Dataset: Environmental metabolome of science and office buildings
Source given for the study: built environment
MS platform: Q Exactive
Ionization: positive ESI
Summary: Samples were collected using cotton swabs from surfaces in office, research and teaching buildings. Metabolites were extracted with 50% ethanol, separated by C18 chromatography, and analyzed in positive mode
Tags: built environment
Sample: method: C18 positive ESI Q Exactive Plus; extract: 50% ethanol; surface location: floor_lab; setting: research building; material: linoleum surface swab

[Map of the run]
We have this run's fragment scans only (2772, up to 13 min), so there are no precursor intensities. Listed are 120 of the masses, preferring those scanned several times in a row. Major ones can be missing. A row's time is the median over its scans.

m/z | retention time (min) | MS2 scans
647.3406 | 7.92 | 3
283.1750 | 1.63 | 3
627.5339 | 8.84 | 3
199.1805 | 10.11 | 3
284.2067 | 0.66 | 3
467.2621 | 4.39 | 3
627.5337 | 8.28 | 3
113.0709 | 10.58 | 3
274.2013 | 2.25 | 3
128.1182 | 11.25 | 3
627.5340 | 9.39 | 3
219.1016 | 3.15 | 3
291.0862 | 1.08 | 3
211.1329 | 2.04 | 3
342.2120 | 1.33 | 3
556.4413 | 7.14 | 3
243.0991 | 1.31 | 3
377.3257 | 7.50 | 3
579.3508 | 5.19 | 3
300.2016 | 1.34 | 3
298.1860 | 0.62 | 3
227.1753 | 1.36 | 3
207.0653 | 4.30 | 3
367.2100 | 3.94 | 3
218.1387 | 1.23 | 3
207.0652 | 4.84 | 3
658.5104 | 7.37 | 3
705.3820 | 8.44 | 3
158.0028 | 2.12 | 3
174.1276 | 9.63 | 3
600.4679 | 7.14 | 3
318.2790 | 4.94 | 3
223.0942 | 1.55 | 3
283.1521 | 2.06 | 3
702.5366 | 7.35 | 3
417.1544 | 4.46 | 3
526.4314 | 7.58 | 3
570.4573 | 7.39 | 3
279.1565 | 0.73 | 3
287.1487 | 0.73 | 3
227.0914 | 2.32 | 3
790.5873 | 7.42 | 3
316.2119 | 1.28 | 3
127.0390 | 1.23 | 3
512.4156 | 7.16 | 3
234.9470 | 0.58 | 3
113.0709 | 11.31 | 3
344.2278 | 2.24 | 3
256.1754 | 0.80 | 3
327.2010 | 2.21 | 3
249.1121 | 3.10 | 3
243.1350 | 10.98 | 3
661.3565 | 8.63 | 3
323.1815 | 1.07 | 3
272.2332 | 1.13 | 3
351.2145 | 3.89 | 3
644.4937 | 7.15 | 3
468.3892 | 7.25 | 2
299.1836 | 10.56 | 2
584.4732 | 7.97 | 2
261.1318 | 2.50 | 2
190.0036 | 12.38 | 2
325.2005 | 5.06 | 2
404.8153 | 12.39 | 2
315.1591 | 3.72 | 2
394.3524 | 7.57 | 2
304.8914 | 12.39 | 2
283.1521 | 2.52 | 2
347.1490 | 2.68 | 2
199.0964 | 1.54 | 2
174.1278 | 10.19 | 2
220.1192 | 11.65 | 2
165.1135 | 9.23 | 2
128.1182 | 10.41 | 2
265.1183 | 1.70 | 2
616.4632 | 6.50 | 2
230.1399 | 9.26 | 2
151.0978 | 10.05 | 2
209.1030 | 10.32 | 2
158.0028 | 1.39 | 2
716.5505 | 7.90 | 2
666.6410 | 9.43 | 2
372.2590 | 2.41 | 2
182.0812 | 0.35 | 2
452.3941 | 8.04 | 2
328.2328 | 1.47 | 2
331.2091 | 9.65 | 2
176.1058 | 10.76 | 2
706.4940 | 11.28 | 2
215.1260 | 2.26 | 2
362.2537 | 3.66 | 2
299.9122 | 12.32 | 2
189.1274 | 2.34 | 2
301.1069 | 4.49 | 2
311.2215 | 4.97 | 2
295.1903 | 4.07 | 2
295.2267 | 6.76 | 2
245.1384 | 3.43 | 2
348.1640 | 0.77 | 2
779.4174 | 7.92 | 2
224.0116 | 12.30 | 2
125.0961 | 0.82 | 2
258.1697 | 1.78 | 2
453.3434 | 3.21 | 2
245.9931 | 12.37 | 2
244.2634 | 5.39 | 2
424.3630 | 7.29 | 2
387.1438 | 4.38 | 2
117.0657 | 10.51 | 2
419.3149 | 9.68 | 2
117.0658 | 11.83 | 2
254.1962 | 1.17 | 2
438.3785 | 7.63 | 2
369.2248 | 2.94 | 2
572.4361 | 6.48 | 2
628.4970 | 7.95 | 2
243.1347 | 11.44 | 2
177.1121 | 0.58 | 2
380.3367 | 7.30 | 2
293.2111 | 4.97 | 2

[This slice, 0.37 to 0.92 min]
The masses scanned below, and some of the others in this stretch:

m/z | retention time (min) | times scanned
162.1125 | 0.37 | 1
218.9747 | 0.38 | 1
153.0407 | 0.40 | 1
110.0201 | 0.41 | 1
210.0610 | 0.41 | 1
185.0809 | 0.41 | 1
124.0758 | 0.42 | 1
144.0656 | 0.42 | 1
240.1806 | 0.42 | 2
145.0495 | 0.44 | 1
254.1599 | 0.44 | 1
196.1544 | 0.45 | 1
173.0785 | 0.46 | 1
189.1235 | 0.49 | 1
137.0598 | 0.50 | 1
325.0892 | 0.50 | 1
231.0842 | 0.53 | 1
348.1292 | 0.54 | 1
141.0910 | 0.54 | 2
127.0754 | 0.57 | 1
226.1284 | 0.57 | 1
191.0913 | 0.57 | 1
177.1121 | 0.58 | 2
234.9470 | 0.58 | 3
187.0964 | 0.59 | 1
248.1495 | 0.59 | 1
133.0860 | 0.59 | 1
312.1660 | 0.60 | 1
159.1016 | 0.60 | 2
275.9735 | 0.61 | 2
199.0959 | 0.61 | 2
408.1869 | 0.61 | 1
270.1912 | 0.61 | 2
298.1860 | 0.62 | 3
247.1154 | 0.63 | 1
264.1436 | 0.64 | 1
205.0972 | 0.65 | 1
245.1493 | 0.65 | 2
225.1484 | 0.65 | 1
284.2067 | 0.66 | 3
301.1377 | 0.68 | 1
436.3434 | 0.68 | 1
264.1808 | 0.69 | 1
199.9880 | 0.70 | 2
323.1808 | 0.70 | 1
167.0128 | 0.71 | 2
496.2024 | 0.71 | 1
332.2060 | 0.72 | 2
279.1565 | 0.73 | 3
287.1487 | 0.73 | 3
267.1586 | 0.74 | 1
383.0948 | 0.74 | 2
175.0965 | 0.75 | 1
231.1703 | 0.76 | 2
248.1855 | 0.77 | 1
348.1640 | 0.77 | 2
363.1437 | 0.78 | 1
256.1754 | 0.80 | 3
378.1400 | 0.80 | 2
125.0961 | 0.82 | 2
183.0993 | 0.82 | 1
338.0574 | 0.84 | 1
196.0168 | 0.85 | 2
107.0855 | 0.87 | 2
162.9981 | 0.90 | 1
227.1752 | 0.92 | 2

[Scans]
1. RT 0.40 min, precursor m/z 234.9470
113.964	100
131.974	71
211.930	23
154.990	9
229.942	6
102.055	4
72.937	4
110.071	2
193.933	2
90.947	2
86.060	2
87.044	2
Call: Reads as inorganic or metal-containing ion.

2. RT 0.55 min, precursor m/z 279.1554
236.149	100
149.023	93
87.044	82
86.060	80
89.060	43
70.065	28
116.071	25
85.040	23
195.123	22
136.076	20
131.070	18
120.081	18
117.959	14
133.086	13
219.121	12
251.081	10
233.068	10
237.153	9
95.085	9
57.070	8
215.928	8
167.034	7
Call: Mass differences fit HNCO to 236.149. Low-mass fragments fit 133.086 C6H13O3+, 131.070 C6H11O3+, 116.071 C5H10NO2+, 95.085 C7H11+, 89.060 C4H9O2+, 87.044 C4H7O2+, 86.060 C4H8NO+, 85.040 C3H5N2O+, 70.065 C4H8N+, 57.070 C4H9+. Possible markers: 89.060 (polyethylene glycol unit), 70.065 (proline immonium).

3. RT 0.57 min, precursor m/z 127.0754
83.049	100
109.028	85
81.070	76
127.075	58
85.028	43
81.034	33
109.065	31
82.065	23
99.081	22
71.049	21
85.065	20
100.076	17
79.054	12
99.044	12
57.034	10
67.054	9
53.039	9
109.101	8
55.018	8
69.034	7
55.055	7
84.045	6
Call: Ion C7H11O2+, likely [M+H]+ of C7H10O2; structure open.
Fragment ions:
- 53.039 C4H5+ (loss of C3H6O2)
- 55.018 C3H3O+ (loss of C4H8O)
- 55.055 C4H7+ (loss of C3H4O2)
- 57.034 C3H5O+ (loss of C4H6O)
- 67.054 C5H7+ (loss of C2H4O2)
- 69.034 C4H5O+ (loss of C3H6O)
- 71.049 C4H7O+ (loss of C3H4O)
- 79.054 C6H7+ (loss of CH4O2)
- 81.034 C5H5O+ (loss of C2H6O)
- 81.070 C6H9+ (loss of CH2O2)
- 83.049 C5H7O+ (loss of C2H4O)
- 85.028 C4H5O2+ (loss of C3H6)
- 85.065 C5H9O+ (loss of C2H2O)
- 99.044 C5H7O2+ (loss of C2H4)
- 99.081 C6H11O+ (loss of CO)
- 109.065 C7H9O+ (loss of H2O)
- 127.075 precursor

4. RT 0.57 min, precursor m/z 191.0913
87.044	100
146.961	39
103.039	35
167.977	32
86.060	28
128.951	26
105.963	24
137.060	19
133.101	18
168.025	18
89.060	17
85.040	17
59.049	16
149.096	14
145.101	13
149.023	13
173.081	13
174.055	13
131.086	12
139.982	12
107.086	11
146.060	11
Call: Ion C8H15O5+, likely [M+H]+ of C8H14O5; structure open.

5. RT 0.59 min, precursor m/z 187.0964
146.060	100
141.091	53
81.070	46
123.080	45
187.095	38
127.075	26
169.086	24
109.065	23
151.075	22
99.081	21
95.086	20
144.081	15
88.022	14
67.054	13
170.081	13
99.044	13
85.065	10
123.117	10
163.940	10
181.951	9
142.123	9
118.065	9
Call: Ion C9H15O4+, likely [M+H]+ of C9H14O4; structure open.
Fragment ions:
- 67.054 C5H7+
- 81.070 C6H9+
- 85.065 C5H9O+
- 95.086 C7H11+ (loss of C2H4O4)
- 99.044 C5H7O2+ (loss of C4H8O2)
- 99.081 C6H11O+ (loss of C3H4O3)
- 109.065 C7H9O+ (loss of C2H6O3)
- 123.080 C8H11O+ (loss of CH2O2 + H2O)
- 127.075 C7H11O2+ (loss of C2H4O2)
- 141.091 C8H13O2+ (loss of CH2O2)
- 151.075 C9H11O2+ (loss of 2 H2O)
- 169.086 C9H13O3+ (loss of H2O)
- 187.095 precursor

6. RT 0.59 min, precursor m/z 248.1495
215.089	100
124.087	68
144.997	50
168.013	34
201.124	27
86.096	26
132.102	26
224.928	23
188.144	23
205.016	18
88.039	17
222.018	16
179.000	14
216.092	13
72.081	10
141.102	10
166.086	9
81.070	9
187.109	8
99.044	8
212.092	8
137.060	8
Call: The ion is C11H22NO5+. This scan alone may not settle the call. Much of the strong signal is not assigned to this ion.

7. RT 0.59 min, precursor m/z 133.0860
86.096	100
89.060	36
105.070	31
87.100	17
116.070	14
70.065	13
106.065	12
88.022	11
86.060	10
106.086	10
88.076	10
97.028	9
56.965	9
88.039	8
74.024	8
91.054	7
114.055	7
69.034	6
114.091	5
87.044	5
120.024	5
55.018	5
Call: Low-mass fragments fit 89.060 C4H9O2+, 88.076 C4H10NO+, 88.039 C3H6NO2+, 87.044 C4H7O2+, 86.060 C4H8NO+, 74.024 C2H4NO2+, 70.065 C4H8N+. Possible markers: 89.060 (polyethylene glycol unit).

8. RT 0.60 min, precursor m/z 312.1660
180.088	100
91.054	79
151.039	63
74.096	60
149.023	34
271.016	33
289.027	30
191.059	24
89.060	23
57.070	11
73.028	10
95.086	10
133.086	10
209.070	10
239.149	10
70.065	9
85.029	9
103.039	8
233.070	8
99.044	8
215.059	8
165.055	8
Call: Ion formula probably C12H26NO8+. This scan alone may not settle the call.
Fragment ions:
- 57.070 C4H9+
- 70.065 C4H8N+
- 73.028 C3H5O2+
- 74.096 C4H12N+
- 85.029 C4H5O2+
- 89.060 C4H9O2+
- 91.054 C7H7+
- 95.086 C7H11+
- 99.044 C5H7O2+
- 103.039 C4H7O3+
- 133.086 C6H13O3+
- 149.023 C8H5O3+
- 151.039 C8H7O3+
- 165.055 C9H9O3+
- 239.149 C10H23O6+ (loss of C2H3NO2)

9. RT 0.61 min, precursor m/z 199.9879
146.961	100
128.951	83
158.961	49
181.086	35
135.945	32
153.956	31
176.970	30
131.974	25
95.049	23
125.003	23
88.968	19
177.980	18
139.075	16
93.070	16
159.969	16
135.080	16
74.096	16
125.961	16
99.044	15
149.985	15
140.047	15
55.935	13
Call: Likely iron adduct ion: FeC5H8N2O3+.

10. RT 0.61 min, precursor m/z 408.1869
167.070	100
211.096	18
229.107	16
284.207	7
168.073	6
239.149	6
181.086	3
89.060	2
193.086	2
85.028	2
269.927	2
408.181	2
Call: Tentatively COc1cc(CC(O)CO)cc(OC)c1OC1OC(CO)C(O)C(O)C1O or a related isomer (C17H26O10, [M+NH4]+).
Fragment ions:
- 167.070 C9H11O3+
- 211.096 C11H15O4+
- 229.107 C11H17O5+
- 239.149 C10H23O6+

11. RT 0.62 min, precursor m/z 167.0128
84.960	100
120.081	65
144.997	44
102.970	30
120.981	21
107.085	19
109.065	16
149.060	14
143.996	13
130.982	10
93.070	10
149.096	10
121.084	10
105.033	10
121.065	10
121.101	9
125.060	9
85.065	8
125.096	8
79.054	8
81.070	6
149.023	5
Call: Reads as inorganic or metal-containing ion. This scan alone may not settle the call.

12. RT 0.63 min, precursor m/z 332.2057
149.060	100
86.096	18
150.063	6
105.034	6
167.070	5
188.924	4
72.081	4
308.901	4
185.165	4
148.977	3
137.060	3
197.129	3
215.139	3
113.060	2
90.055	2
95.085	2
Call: Ion formula probably C16H30NO6+. This scan alone may not settle the call.
Fragment ions:
- 105.034 C7H5O+
- 149.060 C9H9O2+
- 167.070 C9H11O3+

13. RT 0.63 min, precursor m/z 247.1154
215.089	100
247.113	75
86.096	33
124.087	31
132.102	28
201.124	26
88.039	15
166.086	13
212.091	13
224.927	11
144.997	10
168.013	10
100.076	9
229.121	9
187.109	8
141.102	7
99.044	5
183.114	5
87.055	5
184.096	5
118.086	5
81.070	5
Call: Mass differences fit CH4O to 215.089. Low-mass fragments fit 141.102 C7H13N2O+, 124.087 C6H10N3+, 100.076 C5H10NO+, 99.044 C5H7O2+, 88.039 C3H6NO2+, 86.096 C5H12N+. Possible markers: 86.096 (leucine or isoleucine immonium).

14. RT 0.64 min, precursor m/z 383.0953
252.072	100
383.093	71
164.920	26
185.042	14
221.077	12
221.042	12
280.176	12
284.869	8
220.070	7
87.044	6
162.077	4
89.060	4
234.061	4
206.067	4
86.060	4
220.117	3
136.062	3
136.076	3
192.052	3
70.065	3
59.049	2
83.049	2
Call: Ion formula probably C15H20NaO10+. This scan alone may not settle the call.

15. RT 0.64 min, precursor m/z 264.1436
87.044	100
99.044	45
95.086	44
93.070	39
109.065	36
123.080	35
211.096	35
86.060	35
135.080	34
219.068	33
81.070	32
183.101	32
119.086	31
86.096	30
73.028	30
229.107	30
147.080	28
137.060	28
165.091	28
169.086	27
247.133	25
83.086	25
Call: Ion formula probably C11H22NO6+. This scan alone may not settle the call.
Fragment ions:
- 73.028 C3H5O2+
- 81.070 C6H9+
- 83.086 C6H11+
- 87.044 C4H7O2+
- 93.070 C7H9+
- 95.086 C7H11+
- 99.044 C5H7O2+
- 109.065 C7H9O+
- 119.086 C9H11+
- 123.080 C8H11O+
- 135.080 C9H11O+
- 137.060 C8H9O2+
- 147.080 C10H11O+
- 165.091 C10H13O2+
- 169.086 C9H13O3+
- 183.101 C10H15O3+
- 211.096 C11H15O4+ (loss of 2 H2O + NH3)
- 229.107 C11H17O5+ (loss of H2O + NH3)

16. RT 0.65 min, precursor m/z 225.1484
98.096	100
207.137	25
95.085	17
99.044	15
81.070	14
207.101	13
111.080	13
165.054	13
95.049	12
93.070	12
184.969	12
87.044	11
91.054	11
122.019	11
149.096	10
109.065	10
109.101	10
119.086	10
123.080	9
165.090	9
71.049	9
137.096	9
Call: The ion is C13H21O3+.

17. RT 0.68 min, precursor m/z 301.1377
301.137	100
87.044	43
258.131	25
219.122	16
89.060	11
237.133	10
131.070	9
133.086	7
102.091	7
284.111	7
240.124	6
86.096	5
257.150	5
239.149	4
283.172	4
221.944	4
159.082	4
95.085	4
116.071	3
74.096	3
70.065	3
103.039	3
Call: Mass differences fit NH3 to 284.111, HNCO to 258.131. Low-mass fragments fit 133.086 C6H13O3+, 131.070 C6H11O3+, 116.071 C5H10NO2+, 103.039 C4H7O3+, 102.091 C5H12NO+, 95.085 C7H11+, 89.060 C4H9O2+, 87.044 C4H7O2+, 86.096 C5H12N+, 74.096 C4H12N+, 70.065 C4H8N+. Possible markers: 133.086 (polyethylene glycol unit), 89.060 (polyethylene glycol unit).

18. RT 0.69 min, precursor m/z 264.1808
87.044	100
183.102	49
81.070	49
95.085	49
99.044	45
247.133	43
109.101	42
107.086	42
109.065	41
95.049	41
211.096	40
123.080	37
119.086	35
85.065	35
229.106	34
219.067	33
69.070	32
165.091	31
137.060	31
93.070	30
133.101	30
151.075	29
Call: Ion C12H26NO5+, likely [M+NH4]+ of C12H22O5; structure open. This scan alone may not settle the call.
Fragment ions:
- 69.070 C5H9+
- 81.070 C6H9+
- 85.065 C5H9O+
- 87.044 C4H7O2+
- 93.070 C7H9+
- 95.049 C6H7O+
- 95.085 C7H11+
- 99.044 C5H7O2+
- 107.086 C8H11+
- 109.065 C7H9O+
- 109.101 C8H13+
- 119.086 C9H11+
- 123.080 C8H11O+
- 133.101 C10H13+
- 137.060 C8H9O2+
- 151.075 C9H11O2+
- 165.091 C10H13O2+
- 183.102 C10H15O3+

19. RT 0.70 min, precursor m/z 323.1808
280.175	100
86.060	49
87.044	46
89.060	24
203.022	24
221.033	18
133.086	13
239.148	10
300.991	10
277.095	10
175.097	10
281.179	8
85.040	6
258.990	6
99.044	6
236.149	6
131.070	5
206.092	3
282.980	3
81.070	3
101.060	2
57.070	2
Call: Candidate ion formulas, none certain: C13H27N2O7+, score 0.15. Mass differences fit HNCO to 280.175. Low-mass fragments fit 133.086 C6H13O3+, 131.070 C6H11O3+, 99.044 C5H7O2+, 89.060 C4H9O2+, 87.044 C4H7O2+, 86.060 C4H8NO+, 85.040 C3H5N2O+. Possible markers: 89.060 (polyethylene glycol unit).

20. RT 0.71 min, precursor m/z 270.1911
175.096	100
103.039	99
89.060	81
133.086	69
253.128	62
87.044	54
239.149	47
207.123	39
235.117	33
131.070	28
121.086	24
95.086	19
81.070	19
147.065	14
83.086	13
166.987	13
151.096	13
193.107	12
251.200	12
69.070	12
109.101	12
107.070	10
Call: Ion C11H28NO6+, likely [M+NH4]+ of C11H24O6; structure open. This scan alone may not settle the call.
Fragment ions:
- 69.070 C5H9+
- 81.070 C6H9+
- 83.086 C6H11+
- 87.044 C4H7O2+
- 89.060 C4H9O2+
- 95.086 C7H11+
- 103.039 C4H7O3+
- 107.070 C4H11O3+
- 109.101 C8H13+
- 121.086 C5H13O3+
- 131.070 C6H11O3+
- 133.086 C6H13O3+
- 147.065 C6H11O4+
- 151.096 C6H15O4+
- 175.096 C8H15O4+
- 193.107 C8H17O5+
- 207.123 C9H19O5+
- 239.149 C10H23O6+ (loss of CH5N)

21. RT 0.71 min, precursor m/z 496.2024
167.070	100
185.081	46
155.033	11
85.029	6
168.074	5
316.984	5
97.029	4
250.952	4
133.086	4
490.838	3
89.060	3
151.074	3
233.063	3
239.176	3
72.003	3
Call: [M+NH4]+ of C20H30O13; probably COc1cc(OC2OC(COC3OCC(O)C(O)C3O)C(O)C(O)C2O)cc(OC)c1OC or a near isomer. Class: Organooxygen compounds.
Fragment ions:
- 85.029 C4H5O2+
- 97.029 C5H5O2+
- 155.033 C7H7O4+
- 167.070 C9H11O3+
- 185.081 C9H13O4+

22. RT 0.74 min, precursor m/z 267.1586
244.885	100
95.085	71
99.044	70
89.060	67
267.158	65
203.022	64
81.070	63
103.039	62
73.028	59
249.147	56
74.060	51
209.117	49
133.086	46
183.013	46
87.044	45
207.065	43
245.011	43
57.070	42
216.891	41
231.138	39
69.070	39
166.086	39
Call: Ion C15H23O4+, likely [M+H]+ of C15H22O4; structure open. This scan alone may not settle the call.
Fragment ions:
- 57.070 C4H9+
- 69.070 C5H9+
- 73.028 C3H5O2+
- 81.070 C6H9+
- 87.044 C4H7O2+
- 95.085 C7H11+
- 99.044 C5H7O2+
- 103.039 C4H7O3+
- 209.117 C12H17O3+ (loss of C3H6O)
- 231.138 C15H19O2+ (loss of 2 H2O)
- 267.158 precursor

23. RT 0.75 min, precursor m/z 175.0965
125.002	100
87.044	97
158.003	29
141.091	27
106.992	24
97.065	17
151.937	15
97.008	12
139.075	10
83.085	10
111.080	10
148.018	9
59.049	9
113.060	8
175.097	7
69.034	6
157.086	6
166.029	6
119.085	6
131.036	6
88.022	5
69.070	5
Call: Ion C8H15O4+, likely [M+H]+ of C8H14O4; structure open. Much of the strong signal is not assigned to this ion.

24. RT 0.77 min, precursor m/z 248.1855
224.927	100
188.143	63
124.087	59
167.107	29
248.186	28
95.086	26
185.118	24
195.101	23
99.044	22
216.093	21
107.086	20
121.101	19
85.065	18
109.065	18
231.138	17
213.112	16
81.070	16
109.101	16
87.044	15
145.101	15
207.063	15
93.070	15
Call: Ion formula probably C12H26NO4+. This scan alone may not settle the call.

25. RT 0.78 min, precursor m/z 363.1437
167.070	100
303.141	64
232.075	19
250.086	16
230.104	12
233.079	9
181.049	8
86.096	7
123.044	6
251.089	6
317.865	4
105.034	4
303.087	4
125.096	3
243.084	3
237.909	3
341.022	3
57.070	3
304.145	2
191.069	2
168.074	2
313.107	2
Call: Ion formula probably C19H23O7+. This spectrum alone may not be enough to confirm it.

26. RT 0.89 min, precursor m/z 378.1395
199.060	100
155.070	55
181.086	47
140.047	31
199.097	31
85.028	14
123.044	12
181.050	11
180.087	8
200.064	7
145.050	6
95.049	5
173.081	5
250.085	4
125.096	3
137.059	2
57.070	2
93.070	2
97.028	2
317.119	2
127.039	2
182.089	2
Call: Glucosyringic acid, COc1cc(C(=O)O)cc(OC)c1OC1OC(CO)C(O)C(O)C1O or a close isomer (C15H20O10, [M+NH4]+). Class: Tannins.
Structure candidates for C15H20O10 [M+NH4]+, most likely first:
- Glucosyringic acid, COc1cc(C(=O)O)cc(OC)c1OC1OC(CO)C(O)C(O)C1O (0.35)
- Benzoic acid + 1O, 2MeO, O-Hex, COc1cc(C(=O)OC2OC(CO)C(O)C(O)C2O)cc(OC)c1O (0.18)
- none of these (0.47)
Fragment ions:
- 85.028 C4H5O2+
- 95.049 C6H7O+
- 123.044 C7H7O2+
- 140.047 C7H8O3+•
- 145.050 C6H9O4+
- 155.070 C8H11O3+
- 173.081 C8H13O4+
- 180.087 C6H14NO5+
- 181.050 C9H9O4+
- 181.086 C10H13O3+
- 199.060 C9H11O5+
- 199.097 C10H15O4+

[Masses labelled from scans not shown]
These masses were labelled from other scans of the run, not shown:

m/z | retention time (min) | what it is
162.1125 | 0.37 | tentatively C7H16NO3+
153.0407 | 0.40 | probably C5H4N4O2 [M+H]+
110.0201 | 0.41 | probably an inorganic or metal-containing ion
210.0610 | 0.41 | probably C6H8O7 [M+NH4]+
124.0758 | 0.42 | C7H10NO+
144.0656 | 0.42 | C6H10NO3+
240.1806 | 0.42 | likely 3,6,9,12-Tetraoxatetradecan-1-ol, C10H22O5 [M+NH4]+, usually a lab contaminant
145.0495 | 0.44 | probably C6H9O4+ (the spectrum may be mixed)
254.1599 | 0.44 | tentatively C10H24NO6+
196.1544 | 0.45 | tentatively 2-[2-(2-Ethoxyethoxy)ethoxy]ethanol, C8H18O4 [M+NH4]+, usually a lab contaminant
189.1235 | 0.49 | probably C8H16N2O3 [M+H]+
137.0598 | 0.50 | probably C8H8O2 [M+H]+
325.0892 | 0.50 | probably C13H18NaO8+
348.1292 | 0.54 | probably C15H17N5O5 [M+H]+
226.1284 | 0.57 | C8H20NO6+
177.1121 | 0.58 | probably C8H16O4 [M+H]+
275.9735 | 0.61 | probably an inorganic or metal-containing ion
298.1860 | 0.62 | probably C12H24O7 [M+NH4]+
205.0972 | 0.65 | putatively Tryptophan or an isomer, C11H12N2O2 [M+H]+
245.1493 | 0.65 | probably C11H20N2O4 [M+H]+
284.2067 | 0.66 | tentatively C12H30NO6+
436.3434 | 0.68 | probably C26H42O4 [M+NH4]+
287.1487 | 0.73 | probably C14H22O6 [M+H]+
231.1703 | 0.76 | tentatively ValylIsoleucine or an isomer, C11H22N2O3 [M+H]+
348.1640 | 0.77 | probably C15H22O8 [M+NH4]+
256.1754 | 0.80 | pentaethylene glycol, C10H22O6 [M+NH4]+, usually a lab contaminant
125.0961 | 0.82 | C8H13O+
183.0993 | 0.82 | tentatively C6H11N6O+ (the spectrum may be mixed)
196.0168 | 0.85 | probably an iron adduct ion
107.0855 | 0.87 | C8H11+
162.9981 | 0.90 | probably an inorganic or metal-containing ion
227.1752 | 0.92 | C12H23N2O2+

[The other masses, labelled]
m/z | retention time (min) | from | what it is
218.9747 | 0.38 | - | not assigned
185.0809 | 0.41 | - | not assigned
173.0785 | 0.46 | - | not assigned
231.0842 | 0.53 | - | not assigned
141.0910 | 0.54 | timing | probably [M+H-2H2O]+ of the molecule that gives 177.1121 (C8H16O4)
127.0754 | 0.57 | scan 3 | probably C7H10O2 [M+H]+
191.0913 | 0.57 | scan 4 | probably C8H14O5 [M+H]+
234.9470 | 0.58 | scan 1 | probably an inorganic or metal-containing ion
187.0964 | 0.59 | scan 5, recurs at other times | probably C9H14O4 [M+H]+ (perhaps background, or a peak's tail)
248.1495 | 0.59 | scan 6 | probably C11H22NO5+ (the spectrum may be mixed)
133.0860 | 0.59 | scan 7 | not assigned
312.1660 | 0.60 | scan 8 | tentatively C12H26NO8+
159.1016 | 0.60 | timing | probably [M+H-H2O]+ of the molecule that gives 177.1121 (C8H16O4)
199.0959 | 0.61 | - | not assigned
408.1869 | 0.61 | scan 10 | tentatively COc1cc(CC(O)CO)cc(OC)c1OC1OC(CO)C(O)C(O)C1O or an isomer, C17H26O10 [M+NH4]+
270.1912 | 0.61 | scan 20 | probably C11H24O6 [M+NH4]+
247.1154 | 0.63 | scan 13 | not assigned
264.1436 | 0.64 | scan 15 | tentatively C11H22NO6+
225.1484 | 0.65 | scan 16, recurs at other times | probably C13H21O3+ (perhaps background, or a peak's tail)
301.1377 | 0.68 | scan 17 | not assigned
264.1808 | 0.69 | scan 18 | probably C12H22O5 [M+NH4]+
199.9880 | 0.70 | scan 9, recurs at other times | probably an iron adduct ion (perhaps background, or a peak's tail)
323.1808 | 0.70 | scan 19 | not assigned
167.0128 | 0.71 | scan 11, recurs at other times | probably an inorganic or metal-containing ion (perhaps background, or a peak's tail)
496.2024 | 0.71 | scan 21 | likely COc1cc(OC2OC(COC3OCC(O)C(O)C3O)C(O)C(O)C2O)cc(OC)c1OC or an isomer, C20H30O13 [M+NH4]+
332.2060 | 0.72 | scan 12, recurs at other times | tentatively C16H30NO6+ (perhaps background, or a peak's tail)
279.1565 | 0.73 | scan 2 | not assigned
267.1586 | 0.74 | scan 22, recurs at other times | probably C15H22O4 [M+H]+ (perhaps background, or a peak's tail)
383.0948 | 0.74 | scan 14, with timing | probably [M+Na]+ of the molecule that gives 378.1400 (Glucosyringic acid or an isomer)
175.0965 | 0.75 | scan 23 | probably C8H14O4 [M+H]+ (the spectrum may be mixed)
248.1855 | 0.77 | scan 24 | tentatively C12H26NO4+
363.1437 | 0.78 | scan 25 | tentatively C19H23O7+
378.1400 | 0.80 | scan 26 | Glucosyringic acid or an isomer, C15H20O10 [M+NH4]+
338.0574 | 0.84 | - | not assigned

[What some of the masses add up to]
- At 0.58 min, 3 masses probably come from one molecule, C8H16O4: 177.1121 [M+H]+, 159.1016 [M+H-H2O]+ and 141.0910 [M+H-2H2O]+.
- At 0.80 min, 2 masses probably come from one molecule, Glucosyringic acid or an isomer (C15H20O10): 378.1400 [M+NH4]+ and 383.0948 [M+Na]+.